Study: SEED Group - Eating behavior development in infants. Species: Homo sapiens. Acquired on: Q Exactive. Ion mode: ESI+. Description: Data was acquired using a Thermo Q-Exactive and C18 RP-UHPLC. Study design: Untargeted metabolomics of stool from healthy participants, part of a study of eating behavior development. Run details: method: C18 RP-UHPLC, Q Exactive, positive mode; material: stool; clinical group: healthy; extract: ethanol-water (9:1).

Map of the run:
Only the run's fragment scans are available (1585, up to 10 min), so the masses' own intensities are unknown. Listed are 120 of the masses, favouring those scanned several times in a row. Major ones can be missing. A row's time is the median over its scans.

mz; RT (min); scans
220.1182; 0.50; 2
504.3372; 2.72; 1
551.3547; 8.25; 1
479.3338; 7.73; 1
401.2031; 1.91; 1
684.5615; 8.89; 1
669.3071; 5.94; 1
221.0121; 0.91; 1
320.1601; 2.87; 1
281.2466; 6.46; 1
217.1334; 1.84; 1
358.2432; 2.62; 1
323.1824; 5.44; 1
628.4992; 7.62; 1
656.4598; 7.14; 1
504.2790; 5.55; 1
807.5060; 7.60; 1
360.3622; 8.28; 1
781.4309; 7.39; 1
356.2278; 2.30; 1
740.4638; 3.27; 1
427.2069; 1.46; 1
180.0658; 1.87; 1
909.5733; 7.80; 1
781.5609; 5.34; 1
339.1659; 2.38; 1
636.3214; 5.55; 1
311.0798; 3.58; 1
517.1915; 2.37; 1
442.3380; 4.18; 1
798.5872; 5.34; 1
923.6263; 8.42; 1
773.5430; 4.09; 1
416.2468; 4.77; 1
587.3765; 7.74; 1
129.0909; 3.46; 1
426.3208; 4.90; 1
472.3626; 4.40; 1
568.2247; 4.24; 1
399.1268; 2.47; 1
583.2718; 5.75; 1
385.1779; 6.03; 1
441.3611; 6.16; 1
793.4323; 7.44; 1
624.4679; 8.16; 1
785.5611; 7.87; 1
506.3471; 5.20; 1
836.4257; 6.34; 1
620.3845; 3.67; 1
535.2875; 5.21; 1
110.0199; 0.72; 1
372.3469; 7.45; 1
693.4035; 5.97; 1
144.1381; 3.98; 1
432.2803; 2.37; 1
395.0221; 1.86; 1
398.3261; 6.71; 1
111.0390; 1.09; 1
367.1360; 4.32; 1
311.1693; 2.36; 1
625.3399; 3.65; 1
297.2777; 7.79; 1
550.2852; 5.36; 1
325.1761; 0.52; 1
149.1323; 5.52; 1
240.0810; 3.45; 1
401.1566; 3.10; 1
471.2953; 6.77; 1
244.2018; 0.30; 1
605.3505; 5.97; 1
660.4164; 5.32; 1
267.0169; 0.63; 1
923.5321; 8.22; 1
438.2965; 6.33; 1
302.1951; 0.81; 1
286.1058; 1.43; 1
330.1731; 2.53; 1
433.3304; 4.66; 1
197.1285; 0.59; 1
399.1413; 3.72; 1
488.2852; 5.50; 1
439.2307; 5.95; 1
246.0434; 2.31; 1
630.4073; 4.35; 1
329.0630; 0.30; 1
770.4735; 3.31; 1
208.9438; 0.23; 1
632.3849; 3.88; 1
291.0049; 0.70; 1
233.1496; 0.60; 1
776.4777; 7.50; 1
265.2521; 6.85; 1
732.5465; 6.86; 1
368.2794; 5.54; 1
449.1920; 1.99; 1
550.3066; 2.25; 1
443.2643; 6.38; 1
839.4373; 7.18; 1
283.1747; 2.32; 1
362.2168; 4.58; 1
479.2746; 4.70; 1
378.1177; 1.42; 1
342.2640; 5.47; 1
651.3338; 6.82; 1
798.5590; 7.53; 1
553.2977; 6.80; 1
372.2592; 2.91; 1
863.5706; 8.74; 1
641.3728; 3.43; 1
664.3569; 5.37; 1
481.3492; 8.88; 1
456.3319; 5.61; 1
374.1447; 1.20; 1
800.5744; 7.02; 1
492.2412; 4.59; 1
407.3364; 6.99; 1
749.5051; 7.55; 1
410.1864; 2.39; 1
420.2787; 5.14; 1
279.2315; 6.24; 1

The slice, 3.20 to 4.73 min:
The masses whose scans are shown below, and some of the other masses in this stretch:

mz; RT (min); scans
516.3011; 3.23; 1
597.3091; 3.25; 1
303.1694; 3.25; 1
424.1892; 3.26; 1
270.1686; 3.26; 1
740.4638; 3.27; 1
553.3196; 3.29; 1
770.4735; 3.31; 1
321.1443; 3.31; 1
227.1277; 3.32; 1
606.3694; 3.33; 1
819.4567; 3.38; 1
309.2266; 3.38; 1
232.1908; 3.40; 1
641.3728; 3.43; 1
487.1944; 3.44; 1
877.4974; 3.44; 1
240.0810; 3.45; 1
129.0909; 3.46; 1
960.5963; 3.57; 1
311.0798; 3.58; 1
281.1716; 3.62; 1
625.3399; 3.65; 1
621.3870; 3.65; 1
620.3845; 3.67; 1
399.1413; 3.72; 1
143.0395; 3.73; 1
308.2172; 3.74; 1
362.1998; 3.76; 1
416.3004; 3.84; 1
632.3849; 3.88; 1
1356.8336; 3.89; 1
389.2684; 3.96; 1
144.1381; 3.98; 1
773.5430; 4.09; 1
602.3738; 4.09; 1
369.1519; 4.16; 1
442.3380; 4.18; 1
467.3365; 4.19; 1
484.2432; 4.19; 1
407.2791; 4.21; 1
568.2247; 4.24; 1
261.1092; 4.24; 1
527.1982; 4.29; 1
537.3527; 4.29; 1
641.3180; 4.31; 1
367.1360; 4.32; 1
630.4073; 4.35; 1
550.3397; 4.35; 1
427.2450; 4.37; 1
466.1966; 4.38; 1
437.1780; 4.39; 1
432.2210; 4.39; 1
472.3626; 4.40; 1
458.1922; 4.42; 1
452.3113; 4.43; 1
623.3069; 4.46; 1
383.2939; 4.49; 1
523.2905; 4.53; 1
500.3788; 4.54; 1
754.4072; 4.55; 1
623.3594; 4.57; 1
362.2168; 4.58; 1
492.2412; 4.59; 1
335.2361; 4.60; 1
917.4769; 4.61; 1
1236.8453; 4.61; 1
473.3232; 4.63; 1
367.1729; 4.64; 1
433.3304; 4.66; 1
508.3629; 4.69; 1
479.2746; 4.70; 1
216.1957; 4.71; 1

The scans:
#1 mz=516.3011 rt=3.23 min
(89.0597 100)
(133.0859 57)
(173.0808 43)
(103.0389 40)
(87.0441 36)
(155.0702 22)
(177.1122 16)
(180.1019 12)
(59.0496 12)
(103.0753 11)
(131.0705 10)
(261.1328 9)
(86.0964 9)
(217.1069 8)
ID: Likely formula C22H42O12 ([M+NH4]+, ion C22H46NO12+).
Ranked candidates for C22H42O12 [M+NH4]+:
  O=C(O)CCCCC(=O)OCCOCCOCCOCCOCCOCCOCCOCCO: 0.49
  none of these: 0.51
Annotated peaks:
  261.1328 C12H21O6+
  217.1069 C10H17O5+
  180.1019 C10H14NO2+
  177.1122 C8H17O4+
  173.0808 C8H13O4+
  155.0702 C8H11O3+
  131.0705 C6H11O3+
  103.0753 C5H11O2+
  103.0389 C4H7O3+
  89.0597 C4H9O2+
  87.0441 C4H7O2+
  59.0496 C3H7O+

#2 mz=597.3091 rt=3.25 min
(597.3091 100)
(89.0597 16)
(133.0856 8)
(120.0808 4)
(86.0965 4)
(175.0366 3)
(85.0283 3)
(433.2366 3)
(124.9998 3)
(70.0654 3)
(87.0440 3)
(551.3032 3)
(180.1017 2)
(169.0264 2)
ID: Neutral losses: CH2O2 to 551.3032. Small ions: 120.0808 C8H10N+, 89.0597 C4H9O2+, 87.0440 C4H7O2+, 86.0965 C5H12N+, 85.0283 C4H5O2+, 70.0654 C4H8N+. Formula: undetermined. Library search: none.

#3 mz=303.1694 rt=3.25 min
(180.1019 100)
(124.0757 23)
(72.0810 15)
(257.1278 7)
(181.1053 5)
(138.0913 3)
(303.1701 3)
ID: Tentative composition C17H23N2O3+.
Annotated peaks:
  303.1701 C17H23N2O3+ (precursor)
  257.1278 C15H17N2O2+ (C2H6O lost)
  180.1019 C10H14NO2+
  124.0757 C7H10NO+
  72.0810 C4H10N+

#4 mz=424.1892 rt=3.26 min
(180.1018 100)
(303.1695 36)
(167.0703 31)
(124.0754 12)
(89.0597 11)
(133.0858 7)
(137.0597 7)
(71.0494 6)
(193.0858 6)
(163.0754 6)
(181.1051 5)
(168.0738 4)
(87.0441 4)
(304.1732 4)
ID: Small ions: 89.0597 C4H9O2+, 71.0494 C4H7O+. Candidate ion formulas, none certain: C20H30N3O5S+, score 0.44. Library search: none.

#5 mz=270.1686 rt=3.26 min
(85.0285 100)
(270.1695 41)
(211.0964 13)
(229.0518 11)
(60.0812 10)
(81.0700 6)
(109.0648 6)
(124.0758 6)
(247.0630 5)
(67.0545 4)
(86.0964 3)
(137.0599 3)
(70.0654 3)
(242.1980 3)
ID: acylcarnitine; CAR 7:2; C14H23NO4; [M+H]+.
Annotated peaks:
  270.1695 C14H24NO4+ (precursor)
  211.0964 C11H15O4+ (C3H9N lost)
  124.0758 C7H10NO+
  109.0648 C7H9O+
  85.0285 C4H5O2+
  81.0700 C6H9+
  60.0812 C3H10N+

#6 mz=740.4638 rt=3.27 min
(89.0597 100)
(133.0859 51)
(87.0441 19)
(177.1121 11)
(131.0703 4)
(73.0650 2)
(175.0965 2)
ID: [M+NH4]+ of C32H66O17, probably HO-PEG16-OH, OCCOCCOCCOCCOCCOCCOCCOCCOCCOCCOCCOCCOCCOCCOCCOCCO. Class: Organooxygen compounds.
Ranked candidates for C32H66O17 [M+NH4]+:
  HO-PEG16-OH, OCCOCCOCCOCCOCCOCCOCCOCCOCCOCCOCCOCCOCCOCCOCCOCCO: 0.84
  none of these: 0.16
Annotated peaks:
  177.1121 C8H17O4+ from *CCOCCOCCOCCO
  131.0703 C6H11O3+
  89.0597 C4H9O2+ from *CCOCCO
  87.0441 C4H7O2+

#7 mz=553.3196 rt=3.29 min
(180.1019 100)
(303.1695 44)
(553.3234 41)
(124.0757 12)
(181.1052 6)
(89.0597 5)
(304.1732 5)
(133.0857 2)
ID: Tentative composition C24H50NaO12+. This ion alone may not settle the call. Some main peaks are unassigned, so the spectrum may be mixed.

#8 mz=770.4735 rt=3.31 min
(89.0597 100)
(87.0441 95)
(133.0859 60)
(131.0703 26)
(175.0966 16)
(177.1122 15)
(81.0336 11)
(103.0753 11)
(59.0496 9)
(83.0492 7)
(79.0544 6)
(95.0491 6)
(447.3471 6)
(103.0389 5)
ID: Tentative composition C33H72NO18+.
Annotated peaks:
  177.1122 C8H17O4+
  175.0966 C8H15O4+
  131.0703 C6H11O3+
  103.0753 C5H11O2+
  103.0389 C4H7O3+
  95.0491 C6H7O+
  89.0597 C4H9O2+
  87.0441 C4H7O2+
  83.0492 C5H7O+
  81.0336 C5H5O+
  79.0544 C6H7+
  59.0496 C3H7O+

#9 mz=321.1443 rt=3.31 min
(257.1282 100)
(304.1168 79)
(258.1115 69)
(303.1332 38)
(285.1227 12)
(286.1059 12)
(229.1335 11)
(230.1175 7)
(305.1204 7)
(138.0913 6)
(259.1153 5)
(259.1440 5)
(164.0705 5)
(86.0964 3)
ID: The ion is C16H21N2O5+.
Annotated peaks:
  304.1168 C16H18NO5+ (NH3 lost)
  303.1332 C16H19N2O4+ (H2O lost)
  285.1227 C16H17N2O3+ (2 H2O lost)
  259.1440 C15H19N2O2+ (CH2O3 lost)
  258.1115 C15H16NO3+ (CH5NO2 lost)
  257.1282 C15H17N2O2+ (CH2O2 + H2O lost)
  230.1175 C14H16NO2+ (C2H5NO3 lost)
  229.1335 C14H17N2O+ (C2H4O4 lost)
  164.0705 C9H10NO2+
  138.0913 C8H12NO+

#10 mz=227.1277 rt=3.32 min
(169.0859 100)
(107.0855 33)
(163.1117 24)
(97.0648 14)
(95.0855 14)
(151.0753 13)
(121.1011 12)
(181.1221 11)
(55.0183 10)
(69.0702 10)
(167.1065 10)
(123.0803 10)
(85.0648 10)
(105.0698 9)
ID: The ion is C12H19O4+.
Annotated peaks:
  181.1221 C11H17O2+ (CH2O2 lost)
  169.0859 C9H13O3+ (C3H6O lost)
  167.1065 C10H15O2+ (C2H4O2 lost)
  163.1117 C11H15O+ (CH2O2 + H2O lost)
  151.0753 C9H11O2+ (C3H8O2 lost)
  123.0803 C8H11O+
  121.1011 C9H13+
  107.0855 C8H11+
  105.0698 C8H9+
  97.0648 C6H9O+
  95.0855 C7H11+
  85.0648 C5H9O+
  69.0702 C5H9+
  55.0183 C3H3O+

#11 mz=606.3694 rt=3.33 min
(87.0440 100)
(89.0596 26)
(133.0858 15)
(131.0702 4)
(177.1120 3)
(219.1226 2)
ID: Likely formula C26H52O14 ([M+NH4]+, ion C26H56NO14+).
Ranked candidates for C26H52O14 [M+NH4]+:
  CC(=O)OCCOCCOCCOCCOCCOCCOCCOCCOCCOCCOCCOCCO (in silico): 0.23
  none of these: 0.77
Annotated peaks:
  131.0702 C6H11O3+
  89.0596 C4H9O2+
  87.0440 C4H7O2+

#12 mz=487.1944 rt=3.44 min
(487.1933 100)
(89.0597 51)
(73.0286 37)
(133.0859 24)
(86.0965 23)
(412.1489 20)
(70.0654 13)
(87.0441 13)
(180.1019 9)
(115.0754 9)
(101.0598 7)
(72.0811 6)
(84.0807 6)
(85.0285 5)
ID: Small ions: 115.0754 C6H11O2+, 101.0598 C5H9O2+, 89.0597 C4H9O2+, 87.0441 C4H7O2+, 86.0965 C5H12N+, 85.0285 C4H5O2+, 84.0807 C5H10N+, 73.0286 C3H5O2+, 72.0811 C4H10N+, 70.0654 C4H8N+. Formula: undetermined. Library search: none.

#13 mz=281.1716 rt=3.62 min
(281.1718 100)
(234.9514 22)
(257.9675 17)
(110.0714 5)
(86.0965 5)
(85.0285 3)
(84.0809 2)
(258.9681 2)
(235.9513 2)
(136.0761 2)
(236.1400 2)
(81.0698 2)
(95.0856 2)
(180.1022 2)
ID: Small ions: 110.0714 C5H8N3+, 95.0856 C7H11+, 86.0965 C5H12N+, 85.0285 C4H5O2+, 84.0809 C5H10N+, 81.0698 C6H9+. Formula: undetermined. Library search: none.

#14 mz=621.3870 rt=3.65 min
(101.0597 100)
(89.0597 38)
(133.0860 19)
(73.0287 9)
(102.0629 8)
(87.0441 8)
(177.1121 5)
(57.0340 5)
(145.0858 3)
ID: Likely formula C27H54O14 ([M+NH4]+, ion C27H58NO14+). The selected precursor is its M+1 isotope peak.

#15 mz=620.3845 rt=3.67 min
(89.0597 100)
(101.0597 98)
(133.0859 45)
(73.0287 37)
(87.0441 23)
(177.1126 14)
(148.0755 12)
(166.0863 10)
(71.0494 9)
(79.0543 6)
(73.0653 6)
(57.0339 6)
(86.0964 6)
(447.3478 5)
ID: Likely formula C27H54O14 ([M+NH4]+, ion C27H58NO14+).
Ranked candidates for C27H54O14 [M+NH4]+:
  CCOC(=O)CCOCCOCCOCCOCCOCCOCCOCCOCCOCCOCCOCCO: 0.51
  CCC(=O)OCCOCCOCCOCCOCCOCCOCCOCCOCCOCCOCCOCCO (in silico): 0.03
  none of these: 0.46
Annotated peaks:
  177.1126 C8H17O4+
  166.0863 C9H12NO2+
  101.0597 C5H9O2+
  89.0597 C4H9O2+
  87.0441 C4H7O2+
  79.0543 C6H7+
  73.0653 C4H9O+
  73.0287 C3H5O2+
  71.0494 C4H7O+
  57.0339 C3H5O+

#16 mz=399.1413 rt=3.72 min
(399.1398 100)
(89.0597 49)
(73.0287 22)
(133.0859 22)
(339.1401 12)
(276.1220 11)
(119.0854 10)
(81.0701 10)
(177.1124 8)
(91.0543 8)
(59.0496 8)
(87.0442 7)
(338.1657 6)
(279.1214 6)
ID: Tentative composition C20H24NaO7+.
Annotated peaks:
  399.1398 C20H24NaO7+ (precursor)
  177.1124 C8H17O4+
  119.0854 C9H11+
  91.0543 C7H7+
  89.0597 C4H9O2+
  87.0442 C4H7O2+
  81.0701 C6H9+
  73.0287 C3H5O2+
  59.0496 C3H7O+

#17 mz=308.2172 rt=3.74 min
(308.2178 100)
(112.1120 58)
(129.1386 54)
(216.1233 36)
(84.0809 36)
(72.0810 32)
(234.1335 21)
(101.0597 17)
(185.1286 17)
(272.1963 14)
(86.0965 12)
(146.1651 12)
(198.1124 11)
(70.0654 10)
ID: Likely formula C13H29N3O5 ([M+H]+, ion C13H30N3O5+).
Annotated peaks:
  308.2178 C13H30N3O5+ (precursor)
  272.1963 C13H26N3O3+ (2 H2O lost)
  234.1335 C10H20NO5+ (C3H10N2 lost)
  216.1233 C10H18NO4+
  198.1124 C10H16NO3+
  146.1651 C7H20N3+
  129.1386 C7H17N2+
  112.1120 C7H14N+
  101.0597 C5H9O2+
  86.0965 C5H12N+
  84.0809 C5H10N+
  72.0810 C4H10N+
  70.0654 C4H8N+

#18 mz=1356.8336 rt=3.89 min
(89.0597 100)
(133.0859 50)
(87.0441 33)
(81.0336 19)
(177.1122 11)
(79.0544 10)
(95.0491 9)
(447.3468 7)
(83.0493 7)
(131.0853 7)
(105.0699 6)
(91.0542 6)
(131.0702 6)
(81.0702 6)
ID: Tentative composition C60H126NO31+.
Ranked candidates for C60H122O31 [M+NH4]+:
  OCCOCCOCCOCCOCCOCCOCCOCCOCCOCCOCCOCCOCCOCCOCCOCCOCCOCCOCCOCCOCCOCCOCCOCCOCCOCCOCCOCCOCCOCCO: 0.44
  none of these: 0.56
Annotated peaks:
  447.3468 C28H47O4+
  177.1122 C8H17O4+
  131.0853 C10H11+
  131.0702 C6H11O3+
  105.0699 C8H9+
  95.0491 C6H7O+
  91.0542 C7H7+
  89.0597 C4H9O2+
  87.0441 C4H7O2+
  83.0493 C5H7O+
  81.0702 C6H9+
  81.0336 C5H5O+
  79.0544 C6H7+

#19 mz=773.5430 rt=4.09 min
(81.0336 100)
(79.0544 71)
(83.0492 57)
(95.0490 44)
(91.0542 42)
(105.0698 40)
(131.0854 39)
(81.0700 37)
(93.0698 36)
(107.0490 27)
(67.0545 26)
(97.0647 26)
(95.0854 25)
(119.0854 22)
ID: Small ions: 131.0854 C10H11+, 119.0854 C9H11+, 105.0698 C8H9+, 97.0647 C6H9O+, 95.0854 C7H11+, 95.0490 C6H7O+, 93.0698 C7H9+, 91.0542 C7H7+, 83.0492 C5H7O+, 81.0700 C6H9+, 81.0336 C5H5O+, 79.0544 C6H7+, 67.0545 C5H7+. Formula: undetermined. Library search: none.

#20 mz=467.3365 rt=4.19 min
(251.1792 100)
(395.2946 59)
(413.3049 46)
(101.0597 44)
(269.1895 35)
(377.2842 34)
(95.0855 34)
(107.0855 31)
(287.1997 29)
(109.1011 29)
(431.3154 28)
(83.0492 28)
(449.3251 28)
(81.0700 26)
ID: The ion is C27H47O6+.
Annotated peaks:
  449.3251 C27H45O5+ (H2O lost)
  431.3154 C27H43O4+ (2 H2O lost)
  413.3049 C27H41O3+ (3 H2O lost)
  395.2946 C27H39O2+
  377.2842 C27H37O+
  251.1792 C19H23+
  109.1011 C8H13+
  107.0855 C8H11+
  101.0597 C5H9O2+
  95.0855 C7H11+
  83.0492 C5H7O+
  81.0700 C6H9+

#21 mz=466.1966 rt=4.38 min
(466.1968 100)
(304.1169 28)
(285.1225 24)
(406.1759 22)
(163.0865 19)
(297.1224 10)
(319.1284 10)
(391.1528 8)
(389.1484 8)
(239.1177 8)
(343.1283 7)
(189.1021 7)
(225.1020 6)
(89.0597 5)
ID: Likely formula C25H27N3O6 ([M+H]+, ion C25H28N3O6+).
Ranked candidates for C25H27N3O6 [M+H]+:
  Uroerythrin, C=CC1=C(C)C(=O)N=C1C=c1[nH]c(=Cc2[nH]c(O)c(C)c2CCC(=O)O)c(CCC(=O)O)c1C: 0.29
  C=CC1=C(C)C(=Cc2[nH]c(C=C3NC(=O)C(C)=C3CCC(=O)O)c(CCC(=O)O)c2C)NC1=O: 0.25
  none of these: 0.46
Annotated peaks:
  466.1968 C25H28N3O6+ (precursor)
  406.1759 C23H24N3O4+ (C2H4O2 lost)
  389.1484 C23H21N2O4+ (C2H7NO2 lost)
  343.1283 C18H19N2O5+
  319.1284 C16H19N2O5+
  304.1169 C16H18NO5+
  297.1224 C17H17N2O3+
  285.1225 C16H17N2O3+
  239.1177 C15H15N2O+
  225.1020 C14H13N2O+
  189.1021 C11H13N2O+
  163.0865 C9H11N2O+

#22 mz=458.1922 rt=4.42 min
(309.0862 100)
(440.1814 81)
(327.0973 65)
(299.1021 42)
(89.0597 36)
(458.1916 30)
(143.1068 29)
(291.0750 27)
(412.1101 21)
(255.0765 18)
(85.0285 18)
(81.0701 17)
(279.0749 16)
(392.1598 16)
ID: Likely formula C23H27N3O7 ([M+H]+, ion C23H28N3O7+).
Annotated peaks:
  458.1916 C23H28N3O7+ (precursor)
  440.1814 C23H26N3O6+ (H2O lost)
  392.1598 C22H22N3O4+
  327.0973 C17H15N2O5+
  309.0862 C17H13N2O4+
  299.1021 C16H15N2O4+
  291.0750 C14H13NO6+•
  279.0749 C13H13NO6+•
  255.0765 C14H11N2O3+
  143.1068 C8H15O2+
  89.0597 C4H9O2+
  85.0285 C4H5O2+
  81.0701 C6H9+

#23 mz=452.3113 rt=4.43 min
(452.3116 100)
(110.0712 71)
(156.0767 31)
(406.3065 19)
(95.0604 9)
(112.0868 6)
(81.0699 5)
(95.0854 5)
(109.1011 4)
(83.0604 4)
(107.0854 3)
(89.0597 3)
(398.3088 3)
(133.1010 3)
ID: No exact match. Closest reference: His-CA, CC(CCC(=O)NC(Cc1c[nH]cn1)C(=O)O)C1CCC2C3C(O)CC4CC(O)CCC4(C)C3CC(O)C12C ([M+H-H2O]+ 528.3432), shifted by -76.0313 (-C6H4). That gives C24H42N3O5+. The formula is firmer than the structure.
Annotated peaks:
  452.3116 C24H42N3O5+ (precursor)
  156.0767 C6H10N3O2+
  112.0868 C5H10N3+
  110.0712 C5H8N3+
  109.1011 C8H13+
  107.0854 C8H11+
  95.0854 C7H11+
  95.0604 C5H7N2+
  83.0604 C4H7N2+
  81.0699 C6H9+

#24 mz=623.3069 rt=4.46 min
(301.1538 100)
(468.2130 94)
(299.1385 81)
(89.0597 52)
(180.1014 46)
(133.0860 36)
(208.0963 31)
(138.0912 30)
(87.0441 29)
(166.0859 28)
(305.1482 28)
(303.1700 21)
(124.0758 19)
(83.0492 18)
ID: Likely formula C33H42N4O8 ([M+H]+, ion C33H43N4O8+).
Annotated peaks:
  468.2130 C25H30N3O6+
  305.1482 C16H21N2O4+
  303.1700 C17H23N2O3+
  301.1538 C17H21N2O3+
  299.1385 C17H19N2O3+
  208.0963 C11H14NO3+
  180.1014 C10H14NO2+
  166.0859 C9H12NO2+
  138.0912 C8H12NO+
  124.0758 C7H10NO+
  87.0441 C4H7O2+
  83.0492 C5H7O+

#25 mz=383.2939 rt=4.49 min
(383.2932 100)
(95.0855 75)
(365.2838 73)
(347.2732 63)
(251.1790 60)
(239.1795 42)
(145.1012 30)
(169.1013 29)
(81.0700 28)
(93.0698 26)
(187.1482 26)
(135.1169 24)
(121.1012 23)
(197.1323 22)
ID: The ion is C26H39O2+. Class: Steroids and steroid derivatives.
Annotated peaks:
  383.2932 C26H39O2+ (precursor)
  365.2838 C26H37O+ (H2O lost)
  347.2732 C26H35+ (2 H2O lost)
  251.1790 C19H23+
  239.1795 C18H23+
  197.1323 C15H17+
  187.1482 C14H19+
  169.1013 C13H13+
  145.1012 C11H13+
  135.1169 C10H15+
  121.1012 C9H13+
  95.0855 C7H11+
  93.0698 C7H9+
  81.0700 C6H9+

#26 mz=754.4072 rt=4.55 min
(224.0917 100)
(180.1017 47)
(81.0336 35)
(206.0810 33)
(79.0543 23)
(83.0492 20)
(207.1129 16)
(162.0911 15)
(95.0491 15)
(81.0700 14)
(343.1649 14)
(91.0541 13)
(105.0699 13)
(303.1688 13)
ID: Small ions: 105.0699 C8H9+, 95.0491 C6H7O+, 91.0541 C7H7+, 83.0492 C5H7O+, 81.0700 C6H9+, 81.0336 C5H5O+, 79.0543 C6H7+. Formula: undetermined. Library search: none.

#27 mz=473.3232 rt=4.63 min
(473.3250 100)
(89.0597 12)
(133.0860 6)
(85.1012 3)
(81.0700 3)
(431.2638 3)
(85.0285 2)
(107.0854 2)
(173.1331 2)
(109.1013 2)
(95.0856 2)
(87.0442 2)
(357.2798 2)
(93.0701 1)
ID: Likely formula C27H46O5 ([M+Na]+, ion C27H46NaO5+).
Annotated peaks:
  473.3250 C27H46NaO5+ (precursor)
  357.2798 C24H37O2+
  173.1331 C13H17+
  109.1013 C8H13+
  107.0854 C8H11+
  95.0856 C7H11+
  93.0701 C7H9+
  87.0442 C4H7O2+
  85.1012 C6H13+
  85.0285 C4H5O2+
  81.0700 C6H9+

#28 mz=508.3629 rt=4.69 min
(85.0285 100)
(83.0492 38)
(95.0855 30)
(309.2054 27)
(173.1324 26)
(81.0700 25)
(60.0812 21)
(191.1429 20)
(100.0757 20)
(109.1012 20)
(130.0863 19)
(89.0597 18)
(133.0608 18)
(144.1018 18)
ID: Fragments are those of a acylcarnitine. Mass fits CAR 22:4;O2, C29H49NO6, as [M+H]+.
Annotated peaks:
  309.2054 C18H29O4+
  191.1429 C13H19O+
  173.1324 C13H17+
  144.1018 C7H14NO2+
  130.0863 C6H12NO2+
  109.1012 C8H13+
  100.0757 C5H10NO+
  95.0855 C7H11+
  85.0285 C4H5O2+
  83.0492 C5H7O+
  81.0700 C6H9+
  60.0812 C3H10N+

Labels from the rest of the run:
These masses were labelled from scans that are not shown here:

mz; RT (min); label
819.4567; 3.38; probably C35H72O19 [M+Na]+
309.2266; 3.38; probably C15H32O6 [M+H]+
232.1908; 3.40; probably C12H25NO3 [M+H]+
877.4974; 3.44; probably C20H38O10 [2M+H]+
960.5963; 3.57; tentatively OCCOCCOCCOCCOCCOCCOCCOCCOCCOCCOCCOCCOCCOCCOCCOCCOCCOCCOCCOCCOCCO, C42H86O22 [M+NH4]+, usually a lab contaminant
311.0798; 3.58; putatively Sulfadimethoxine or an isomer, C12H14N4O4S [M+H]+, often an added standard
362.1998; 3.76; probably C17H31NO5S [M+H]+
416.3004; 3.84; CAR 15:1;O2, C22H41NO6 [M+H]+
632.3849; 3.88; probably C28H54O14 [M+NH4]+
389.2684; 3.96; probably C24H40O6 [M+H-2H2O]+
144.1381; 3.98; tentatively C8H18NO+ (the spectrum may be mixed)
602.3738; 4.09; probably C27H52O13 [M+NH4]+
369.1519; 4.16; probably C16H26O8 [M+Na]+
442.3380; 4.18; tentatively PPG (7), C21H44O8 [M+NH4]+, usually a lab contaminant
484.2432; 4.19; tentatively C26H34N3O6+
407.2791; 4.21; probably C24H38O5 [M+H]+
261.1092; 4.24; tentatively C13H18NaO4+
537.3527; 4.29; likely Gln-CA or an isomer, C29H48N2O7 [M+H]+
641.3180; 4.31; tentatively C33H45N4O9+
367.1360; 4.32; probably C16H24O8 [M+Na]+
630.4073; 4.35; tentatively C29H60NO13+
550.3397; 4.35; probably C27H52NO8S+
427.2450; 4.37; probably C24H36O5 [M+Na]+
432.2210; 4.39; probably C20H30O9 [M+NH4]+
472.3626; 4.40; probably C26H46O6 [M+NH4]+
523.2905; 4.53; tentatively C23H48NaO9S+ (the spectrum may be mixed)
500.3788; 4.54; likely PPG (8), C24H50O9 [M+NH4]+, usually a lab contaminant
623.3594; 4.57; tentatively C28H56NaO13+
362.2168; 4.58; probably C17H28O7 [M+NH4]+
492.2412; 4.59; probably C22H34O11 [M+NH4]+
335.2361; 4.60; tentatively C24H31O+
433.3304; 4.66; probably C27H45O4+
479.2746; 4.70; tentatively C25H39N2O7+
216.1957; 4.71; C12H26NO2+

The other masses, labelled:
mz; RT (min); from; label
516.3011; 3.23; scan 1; probably C22H42O12 [M+NH4]+
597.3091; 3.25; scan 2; unlabelled
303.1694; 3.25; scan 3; tentatively C17H23N2O3+
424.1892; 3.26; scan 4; unlabelled
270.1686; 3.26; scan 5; CAR 7:2, C14H23NO4 [M+H]+
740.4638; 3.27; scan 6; likely HO-PEG16-OH, C32H66O17 [M+NH4]+, usually a lab contaminant
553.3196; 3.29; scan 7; tentatively C24H50NaO12+ (the spectrum may be mixed)
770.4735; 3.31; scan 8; tentatively C33H72NO18+
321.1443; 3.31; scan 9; C16H21N2O5+
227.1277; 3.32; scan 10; C12H19O4+
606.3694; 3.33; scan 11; probably C26H52O14 [M+NH4]+, in a PEG-type series, so probably a contaminant
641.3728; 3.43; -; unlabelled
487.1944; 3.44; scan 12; unlabelled
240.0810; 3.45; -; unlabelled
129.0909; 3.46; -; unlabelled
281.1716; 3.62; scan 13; unlabelled
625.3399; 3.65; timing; probably [M+Na]+ of the molecule that gives 620.3845 (C27H54O14)
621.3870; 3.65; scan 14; perhaps an isotope peak of C27H58NO14+
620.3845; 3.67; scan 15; probably C27H54O14 [M+NH4]+
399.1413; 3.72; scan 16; tentatively C20H24NaO7+
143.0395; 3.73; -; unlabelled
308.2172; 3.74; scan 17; probably C13H29N3O5 [M+H]+
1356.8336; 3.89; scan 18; tentatively C60H126NO31+
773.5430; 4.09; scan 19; unlabelled
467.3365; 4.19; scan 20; C27H47O6+
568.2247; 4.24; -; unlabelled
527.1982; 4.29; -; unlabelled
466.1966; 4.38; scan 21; probably C25H27N3O6 [M+H]+
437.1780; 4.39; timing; probably [M+Na]+ of the molecule that gives 432.2210 (C20H30O9)
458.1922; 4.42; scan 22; probably C23H27N3O7 [M+H]+
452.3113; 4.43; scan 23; C24H42N3O5+
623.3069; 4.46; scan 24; probably C33H42N4O8 [M+H]+
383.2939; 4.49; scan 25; C26H39O2+
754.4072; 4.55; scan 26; unlabelled
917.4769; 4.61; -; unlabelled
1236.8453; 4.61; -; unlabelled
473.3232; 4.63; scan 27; probably C27H46O5 [M+Na]+
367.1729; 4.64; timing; probably [M+Na]+ of the molecule that gives 362.2168 (C17H28O7)
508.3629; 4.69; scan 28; CAR 22:4;O2, C29H49NO6 [M+H]+

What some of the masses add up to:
- At 3.67 min, 2 masses probably come from one molecule, C27H54O14: 620.3845 [M+NH4]+ and 625.3399 [M+Na]+.
- At 4.39 min, 2 masses probably come from one molecule, C20H30O9: 432.2210 [M+NH4]+ and 437.1780 [M+Na]+.
- At 4.58 min, 2 masses probably come from one molecule, C17H28O7: 362.2168 [M+NH4]+ and 367.1729 [M+Na]+.